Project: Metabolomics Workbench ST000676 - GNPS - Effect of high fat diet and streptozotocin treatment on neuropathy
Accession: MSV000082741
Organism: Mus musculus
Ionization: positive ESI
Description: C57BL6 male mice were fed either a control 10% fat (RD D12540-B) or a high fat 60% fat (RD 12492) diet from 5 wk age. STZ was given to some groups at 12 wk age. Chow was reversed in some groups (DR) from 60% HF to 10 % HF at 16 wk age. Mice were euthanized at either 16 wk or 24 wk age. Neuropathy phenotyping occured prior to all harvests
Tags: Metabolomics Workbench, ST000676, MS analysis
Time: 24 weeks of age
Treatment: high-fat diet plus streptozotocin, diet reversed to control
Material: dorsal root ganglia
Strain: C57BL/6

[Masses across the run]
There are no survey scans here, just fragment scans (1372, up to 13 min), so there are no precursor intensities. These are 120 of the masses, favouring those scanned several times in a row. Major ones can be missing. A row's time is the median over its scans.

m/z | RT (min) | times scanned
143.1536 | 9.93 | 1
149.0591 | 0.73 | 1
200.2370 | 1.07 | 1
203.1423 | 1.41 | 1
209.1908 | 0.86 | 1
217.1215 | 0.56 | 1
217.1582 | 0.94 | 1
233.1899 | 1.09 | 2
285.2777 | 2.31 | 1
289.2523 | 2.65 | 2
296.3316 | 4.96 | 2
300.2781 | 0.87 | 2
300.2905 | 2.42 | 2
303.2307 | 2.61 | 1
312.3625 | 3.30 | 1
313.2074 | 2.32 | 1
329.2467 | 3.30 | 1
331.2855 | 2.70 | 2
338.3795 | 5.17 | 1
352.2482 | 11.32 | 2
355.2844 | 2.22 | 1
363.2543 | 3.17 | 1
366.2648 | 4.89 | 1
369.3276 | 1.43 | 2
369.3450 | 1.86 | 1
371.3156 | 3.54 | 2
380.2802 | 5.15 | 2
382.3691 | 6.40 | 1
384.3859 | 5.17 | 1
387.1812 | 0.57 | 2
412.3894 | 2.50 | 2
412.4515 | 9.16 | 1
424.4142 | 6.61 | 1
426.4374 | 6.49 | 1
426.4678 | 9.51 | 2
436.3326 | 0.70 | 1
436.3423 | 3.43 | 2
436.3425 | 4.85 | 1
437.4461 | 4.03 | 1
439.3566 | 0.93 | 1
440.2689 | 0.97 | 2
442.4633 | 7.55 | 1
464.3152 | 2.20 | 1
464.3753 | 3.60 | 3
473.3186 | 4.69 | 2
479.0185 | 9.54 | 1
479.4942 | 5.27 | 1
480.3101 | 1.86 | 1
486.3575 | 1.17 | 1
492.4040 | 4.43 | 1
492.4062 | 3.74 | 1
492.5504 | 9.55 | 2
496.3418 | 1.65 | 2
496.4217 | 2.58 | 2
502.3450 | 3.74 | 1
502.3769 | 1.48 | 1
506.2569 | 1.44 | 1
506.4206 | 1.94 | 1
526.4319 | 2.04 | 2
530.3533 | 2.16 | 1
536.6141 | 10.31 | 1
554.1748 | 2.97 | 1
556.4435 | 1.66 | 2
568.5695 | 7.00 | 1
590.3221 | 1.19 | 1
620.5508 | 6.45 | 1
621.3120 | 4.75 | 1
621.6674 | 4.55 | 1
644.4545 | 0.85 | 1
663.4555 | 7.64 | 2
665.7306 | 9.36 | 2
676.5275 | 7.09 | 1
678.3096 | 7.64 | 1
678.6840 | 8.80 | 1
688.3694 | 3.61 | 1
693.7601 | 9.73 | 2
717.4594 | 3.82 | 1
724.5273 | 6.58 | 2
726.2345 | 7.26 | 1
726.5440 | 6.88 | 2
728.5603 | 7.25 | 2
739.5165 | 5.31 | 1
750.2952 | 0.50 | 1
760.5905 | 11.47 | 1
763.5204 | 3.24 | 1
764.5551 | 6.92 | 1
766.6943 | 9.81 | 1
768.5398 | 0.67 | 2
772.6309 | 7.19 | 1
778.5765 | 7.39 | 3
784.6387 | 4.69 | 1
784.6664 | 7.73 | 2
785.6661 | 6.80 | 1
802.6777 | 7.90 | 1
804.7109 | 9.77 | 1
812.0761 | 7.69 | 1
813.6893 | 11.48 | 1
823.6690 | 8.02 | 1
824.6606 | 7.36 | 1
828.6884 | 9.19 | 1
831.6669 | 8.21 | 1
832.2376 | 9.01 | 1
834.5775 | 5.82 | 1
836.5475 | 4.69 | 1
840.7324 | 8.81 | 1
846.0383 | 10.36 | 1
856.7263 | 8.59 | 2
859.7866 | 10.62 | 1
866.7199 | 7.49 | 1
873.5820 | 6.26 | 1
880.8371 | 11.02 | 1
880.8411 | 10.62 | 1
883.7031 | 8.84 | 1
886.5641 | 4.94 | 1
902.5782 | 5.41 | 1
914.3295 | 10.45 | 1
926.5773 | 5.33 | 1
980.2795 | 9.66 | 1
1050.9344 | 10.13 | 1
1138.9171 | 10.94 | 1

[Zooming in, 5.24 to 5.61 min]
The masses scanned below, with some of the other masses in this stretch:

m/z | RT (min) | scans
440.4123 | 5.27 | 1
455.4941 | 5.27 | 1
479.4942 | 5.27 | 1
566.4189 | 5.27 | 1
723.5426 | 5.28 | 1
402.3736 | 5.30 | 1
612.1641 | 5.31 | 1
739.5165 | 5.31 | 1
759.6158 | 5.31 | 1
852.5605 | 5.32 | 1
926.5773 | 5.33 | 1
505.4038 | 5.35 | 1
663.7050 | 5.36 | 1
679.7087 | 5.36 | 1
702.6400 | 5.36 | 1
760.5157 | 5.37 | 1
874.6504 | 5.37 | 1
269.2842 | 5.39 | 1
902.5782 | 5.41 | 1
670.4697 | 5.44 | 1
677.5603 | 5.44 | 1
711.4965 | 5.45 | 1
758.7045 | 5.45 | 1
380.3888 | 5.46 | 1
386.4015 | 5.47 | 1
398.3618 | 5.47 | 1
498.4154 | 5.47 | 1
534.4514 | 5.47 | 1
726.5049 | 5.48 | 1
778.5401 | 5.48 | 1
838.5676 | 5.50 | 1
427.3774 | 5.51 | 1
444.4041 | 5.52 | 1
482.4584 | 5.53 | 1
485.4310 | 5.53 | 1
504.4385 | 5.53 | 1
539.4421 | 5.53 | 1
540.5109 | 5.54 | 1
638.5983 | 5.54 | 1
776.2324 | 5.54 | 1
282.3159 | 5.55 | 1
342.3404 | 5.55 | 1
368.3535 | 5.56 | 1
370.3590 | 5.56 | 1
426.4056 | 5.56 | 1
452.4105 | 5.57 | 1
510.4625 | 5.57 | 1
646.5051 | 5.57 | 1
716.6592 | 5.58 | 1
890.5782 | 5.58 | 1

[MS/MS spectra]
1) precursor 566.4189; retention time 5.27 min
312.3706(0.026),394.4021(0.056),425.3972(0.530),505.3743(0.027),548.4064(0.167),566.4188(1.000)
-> Lipid: LPE 24:0 (C29H60NO7P, [M+H]+).
Peaks:
m/z 394.4021 C26H52NO+
m/z 425.3972 C27H53O3+
m/z 548.4064 C29H59NO6P+
m/z 566.4188 C29H61NO7P+ (precursor)

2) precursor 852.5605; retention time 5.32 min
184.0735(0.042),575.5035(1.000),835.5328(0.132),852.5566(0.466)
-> phosphatidylinositol; PI 34:2; C43H79O13P; [M+NH4]+. Sum composition; the individual chains are not resolved.
Peaks:
m/z 575.5035 C37H67O4+
m/z 835.5328 C43H80O13P+
m/z 852.5566 C43H83NO13P+ (precursor)

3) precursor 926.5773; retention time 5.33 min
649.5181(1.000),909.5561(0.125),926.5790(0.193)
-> Fragments are those of a phosphatidylinositol. Mass fits PI 40:7, C49H81O13P, as [M+NH4]+. Only the total of carbons and double bonds is known.

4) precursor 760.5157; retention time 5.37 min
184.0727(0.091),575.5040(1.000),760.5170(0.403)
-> [M+H]+ of PS 34:2, C40H74NO10P (rule-based lipid annotation). Only the total of carbons and double bonds is known.
Peaks:
m/z 575.5040 C37H67O4+
m/z 760.5170 C40H75NO10P+ (precursor)

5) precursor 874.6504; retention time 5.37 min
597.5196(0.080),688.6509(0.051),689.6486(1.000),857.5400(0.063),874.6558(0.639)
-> PS 42:1, C48H92NO10P, [M+H]+; phosphatidylserine by its class-specific fragments.

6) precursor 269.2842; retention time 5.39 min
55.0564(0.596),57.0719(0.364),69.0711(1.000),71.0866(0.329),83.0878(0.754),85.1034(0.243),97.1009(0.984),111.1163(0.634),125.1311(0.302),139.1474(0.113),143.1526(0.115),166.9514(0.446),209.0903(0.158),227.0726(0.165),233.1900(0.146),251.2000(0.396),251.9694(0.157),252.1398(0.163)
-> Ion formula probably C18H37O+. A better scan would help confirm this.

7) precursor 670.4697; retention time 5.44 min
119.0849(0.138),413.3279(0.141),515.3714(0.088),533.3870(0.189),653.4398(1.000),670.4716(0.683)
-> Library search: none. No formula scored well. Precursor loses NH3 to 653.4398. Low-mass fragments fit 119.0849 C9H11+.

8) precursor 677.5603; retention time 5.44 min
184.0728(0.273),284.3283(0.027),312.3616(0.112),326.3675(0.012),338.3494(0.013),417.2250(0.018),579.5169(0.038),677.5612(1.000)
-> Level 3: SM 32:0;O2 | C37H77N2O6P | [M+H]+.
Peaks:
m/z 184.0728 C5H15NO4P+
m/z 312.3616 C21H46N+
m/z 677.5612 C37H78N2O6P+ (precursor)

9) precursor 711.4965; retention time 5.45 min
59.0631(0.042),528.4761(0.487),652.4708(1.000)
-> Ion formula probably C42H67N2O7+. This ion alone may not settle the call.
Peaks:
m/z 528.4761 C35H62NO2+
m/z 652.4708 C41H64O6+•

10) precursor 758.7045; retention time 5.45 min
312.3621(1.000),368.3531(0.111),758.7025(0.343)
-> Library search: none. Candidate ion formulas, none certain: C49H92NO4+ 0.63. Assuming C49H92NO4+: assigned product ions: 368.3531 C23H46NO2+, 312.3621 C21H46N+.

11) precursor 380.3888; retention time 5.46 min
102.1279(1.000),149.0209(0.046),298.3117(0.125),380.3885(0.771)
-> Composition C25H50NO+; not identified further.
Peaks:
m/z 102.1279 C6H16N+
m/z 298.3117 C19H40NO+
m/z 380.3885 C25H50NO+ (precursor)

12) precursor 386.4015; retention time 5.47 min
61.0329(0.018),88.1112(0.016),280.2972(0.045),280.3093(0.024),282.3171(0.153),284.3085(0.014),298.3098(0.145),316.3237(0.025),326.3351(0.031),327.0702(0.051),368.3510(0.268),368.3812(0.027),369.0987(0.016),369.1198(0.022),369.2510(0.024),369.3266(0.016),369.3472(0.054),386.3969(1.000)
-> Ion formula probably C24H52NO2+.

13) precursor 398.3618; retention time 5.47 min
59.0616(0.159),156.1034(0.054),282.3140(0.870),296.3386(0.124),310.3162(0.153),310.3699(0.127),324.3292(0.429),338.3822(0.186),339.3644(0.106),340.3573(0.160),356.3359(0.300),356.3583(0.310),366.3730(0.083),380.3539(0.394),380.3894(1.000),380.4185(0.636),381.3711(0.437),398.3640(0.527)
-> Composition C24H48NO3+; not identified further. A better scan would help confirm this.

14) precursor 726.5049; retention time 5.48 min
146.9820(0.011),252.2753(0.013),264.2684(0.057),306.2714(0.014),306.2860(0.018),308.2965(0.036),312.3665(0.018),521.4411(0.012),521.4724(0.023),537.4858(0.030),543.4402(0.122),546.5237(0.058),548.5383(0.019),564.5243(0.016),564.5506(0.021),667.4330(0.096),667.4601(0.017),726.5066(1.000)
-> Ion C38H74NNaO8P+, likely [M+Na]+ of C38H74NO8P; structure open. Class: Glycerophospholipids. A better scan would help confirm this.
Peaks:
m/z 146.9820 C2H5NaO4P+
m/z 264.2684 C18H34N+
m/z 521.4724 C37H61O+
m/z 667.4330 C35H65NaO8P+
m/z 726.5066 C38H74NNaO8P+ (precursor)

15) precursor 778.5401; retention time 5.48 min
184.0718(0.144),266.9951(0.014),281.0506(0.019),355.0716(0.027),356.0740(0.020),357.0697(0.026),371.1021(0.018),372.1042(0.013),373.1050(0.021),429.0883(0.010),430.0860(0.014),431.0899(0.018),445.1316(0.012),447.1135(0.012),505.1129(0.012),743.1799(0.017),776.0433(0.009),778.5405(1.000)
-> phosphatidylcholine; PC 36:6; C44H76NO8P; [M+H]+. Sum composition; the individual chains are not resolved.
Peaks:
m/z 184.0718 C5H15NO4P+
m/z 355.0716 C19H16O5P+
m/z 371.1021 C20H20O5P+
m/z 778.5405 C44H77NO8P+ (precursor)

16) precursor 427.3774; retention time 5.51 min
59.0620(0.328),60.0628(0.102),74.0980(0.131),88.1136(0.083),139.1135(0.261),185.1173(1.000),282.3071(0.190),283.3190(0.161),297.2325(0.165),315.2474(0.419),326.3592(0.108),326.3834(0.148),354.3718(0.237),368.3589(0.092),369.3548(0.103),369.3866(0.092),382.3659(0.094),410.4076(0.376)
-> Composition C26H51O4+; not identified further. A better scan would help confirm this.

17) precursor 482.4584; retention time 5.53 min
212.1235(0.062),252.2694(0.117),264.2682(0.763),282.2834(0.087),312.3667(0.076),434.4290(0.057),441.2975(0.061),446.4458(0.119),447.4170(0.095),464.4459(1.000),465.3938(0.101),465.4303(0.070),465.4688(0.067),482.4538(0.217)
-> Tentatively the lipid Cer 30:1;O2 (C30H59NO3, [M+H]+).
Peaks:
m/z 252.2694 C17H34N+
m/z 264.2682 C18H34N+
m/z 447.4170 C30H55O2+
m/z 464.4459 C30H58NO2+
m/z 465.4303 C30H57O3+
m/z 482.4538 C30H60NO3+ (precursor)

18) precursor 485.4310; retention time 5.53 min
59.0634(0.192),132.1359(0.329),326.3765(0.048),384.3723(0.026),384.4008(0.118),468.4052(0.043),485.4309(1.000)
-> Ion formula probably C28H57N2O4+. This ion alone may not settle the call.

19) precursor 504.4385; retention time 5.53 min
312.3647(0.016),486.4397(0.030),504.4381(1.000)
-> Elutes with scan 17, and together they fit one molecule, C30H59NO3, as [M+H]+ there and [M+Na]+ here. The ion is then C30H59NNaO3+.

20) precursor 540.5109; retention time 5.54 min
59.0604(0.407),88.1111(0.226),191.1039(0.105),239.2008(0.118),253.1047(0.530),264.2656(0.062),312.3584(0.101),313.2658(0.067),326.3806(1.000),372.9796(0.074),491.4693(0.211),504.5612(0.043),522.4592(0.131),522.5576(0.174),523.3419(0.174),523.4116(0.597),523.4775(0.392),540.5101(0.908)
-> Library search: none. No formula scored well. Low-mass fragments fit 88.1111 C5H14N+, 59.0604 C2H7N2+.

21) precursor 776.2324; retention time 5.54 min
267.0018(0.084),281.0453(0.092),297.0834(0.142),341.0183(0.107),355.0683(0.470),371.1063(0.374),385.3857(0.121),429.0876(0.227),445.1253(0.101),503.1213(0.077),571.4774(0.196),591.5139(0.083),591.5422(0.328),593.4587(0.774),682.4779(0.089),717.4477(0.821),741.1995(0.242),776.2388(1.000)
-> Likely siloxane background ion. A better scan would help confirm this.

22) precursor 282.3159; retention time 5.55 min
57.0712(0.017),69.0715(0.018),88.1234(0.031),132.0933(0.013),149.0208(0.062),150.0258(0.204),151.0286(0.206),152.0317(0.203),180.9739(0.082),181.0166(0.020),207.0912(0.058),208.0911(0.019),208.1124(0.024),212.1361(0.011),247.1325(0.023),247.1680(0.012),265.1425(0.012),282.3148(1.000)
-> Composition C19H40N+; not identified further. May be an in-source fragment.

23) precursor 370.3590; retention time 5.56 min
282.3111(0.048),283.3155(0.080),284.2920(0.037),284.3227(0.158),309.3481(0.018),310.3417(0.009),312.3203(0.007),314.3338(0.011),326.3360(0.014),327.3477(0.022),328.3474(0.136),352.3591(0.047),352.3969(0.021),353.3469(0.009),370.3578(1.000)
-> Ion formula probably C23H46NO2+. What was isolated is the M+2 isotope of that ion.

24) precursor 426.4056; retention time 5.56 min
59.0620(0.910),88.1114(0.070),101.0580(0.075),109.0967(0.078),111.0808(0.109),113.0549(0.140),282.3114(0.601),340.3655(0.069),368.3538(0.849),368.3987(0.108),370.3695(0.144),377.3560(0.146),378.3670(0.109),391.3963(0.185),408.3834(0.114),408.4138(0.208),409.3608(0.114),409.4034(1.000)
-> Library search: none. No formula scored well. Low-mass fragments fit 111.0808 C7H11O+, 88.1114 C5H14N+.

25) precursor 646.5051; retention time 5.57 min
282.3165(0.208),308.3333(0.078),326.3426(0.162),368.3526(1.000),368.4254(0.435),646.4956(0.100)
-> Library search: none. Candidate ion formulas, none certain: C39H68NO6+ 0.63. Assuming C39H68NO6+: assigned product ions: 368.4254 C25H54N+, 368.3526 C23H46NO2+, 326.3426 C21H44NO+, 282.3165 C19H40N+.

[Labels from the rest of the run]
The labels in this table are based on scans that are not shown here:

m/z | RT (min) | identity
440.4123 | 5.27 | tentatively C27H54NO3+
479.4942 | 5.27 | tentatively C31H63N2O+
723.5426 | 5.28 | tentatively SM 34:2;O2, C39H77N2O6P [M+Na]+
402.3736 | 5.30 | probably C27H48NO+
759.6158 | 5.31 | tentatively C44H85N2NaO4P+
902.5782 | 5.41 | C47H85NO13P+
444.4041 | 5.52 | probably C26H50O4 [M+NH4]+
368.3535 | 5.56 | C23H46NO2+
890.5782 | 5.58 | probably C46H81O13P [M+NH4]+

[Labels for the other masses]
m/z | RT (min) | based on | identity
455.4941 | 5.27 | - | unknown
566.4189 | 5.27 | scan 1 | LPE 24:0, C29H60NO7P [M+H]+
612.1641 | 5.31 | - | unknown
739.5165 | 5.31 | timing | probably [M+K]+ of the molecule that gives 723.5426 (tentatively SM 34:2;O2)
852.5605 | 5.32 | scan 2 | PI 34:2, C43H79O13P [M+NH4]+
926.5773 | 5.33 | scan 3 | PI 40:7, C49H81O13P [M+NH4]+
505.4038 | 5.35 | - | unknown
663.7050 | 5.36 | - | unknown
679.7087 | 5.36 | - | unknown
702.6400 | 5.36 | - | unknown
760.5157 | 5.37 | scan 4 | PS 34:2, C40H74NO10P [M+H]+
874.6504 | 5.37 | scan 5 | PS 42:1, C48H92NO10P [M+H]+
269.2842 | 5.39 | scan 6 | tentatively C18H37O+
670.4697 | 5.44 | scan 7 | unknown
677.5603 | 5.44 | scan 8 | SM 32:0;O2, C37H77N2O6P [M+H]+
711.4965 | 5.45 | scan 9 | tentatively C42H67N2O7+
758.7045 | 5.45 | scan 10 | unknown
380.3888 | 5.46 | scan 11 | C25H50NO+
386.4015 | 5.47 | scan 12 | tentatively C24H52NO2+
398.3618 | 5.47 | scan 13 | probably C24H48NO3+
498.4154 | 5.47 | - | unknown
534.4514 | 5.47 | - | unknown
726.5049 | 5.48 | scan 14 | probably C38H74NO8P [M+Na]+
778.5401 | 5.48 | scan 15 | PC 36:6, C44H76NO8P [M+H]+
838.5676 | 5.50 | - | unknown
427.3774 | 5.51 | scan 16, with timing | probably [M+H]+ of the molecule that gives 444.4041 (C26H50O4)
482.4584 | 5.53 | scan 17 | tentatively Cer 30:1;O2, C30H59NO3 [M+H]+
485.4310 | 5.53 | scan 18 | tentatively C28H57N2O4+
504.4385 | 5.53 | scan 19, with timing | probably [M+Na]+ of the molecule that gives 482.4584 (tentatively Cer 30:1;O2)
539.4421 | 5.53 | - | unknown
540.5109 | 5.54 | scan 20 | unknown
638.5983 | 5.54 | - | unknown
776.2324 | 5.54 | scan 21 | probably a siloxane background ion
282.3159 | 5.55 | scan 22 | probably C19H40N+
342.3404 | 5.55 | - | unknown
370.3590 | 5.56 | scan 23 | perhaps an isotope peak of C23H46NO2+
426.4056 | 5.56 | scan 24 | unknown
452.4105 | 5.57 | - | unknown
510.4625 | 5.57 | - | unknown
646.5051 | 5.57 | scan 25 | unknown
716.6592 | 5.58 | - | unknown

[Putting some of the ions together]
- At 5.28 min, 2 masses probably come from one molecule, tentatively SM 34:2;O2 (C39H77N2O6P): 723.5426 [M+Na]+ and 739.5165 [M+K]+.
- At 5.52 min, 2 masses probably come from one molecule, C26H50O4: 444.4041 [M+NH4]+ and 427.3774 [M+H]+.
- At 5.53 min, 2 masses probably come from one molecule, tentatively Cer 30:1;O2 (C30H59NO3): 482.4584 [M+H]+ and 504.4385 [M+Na]+.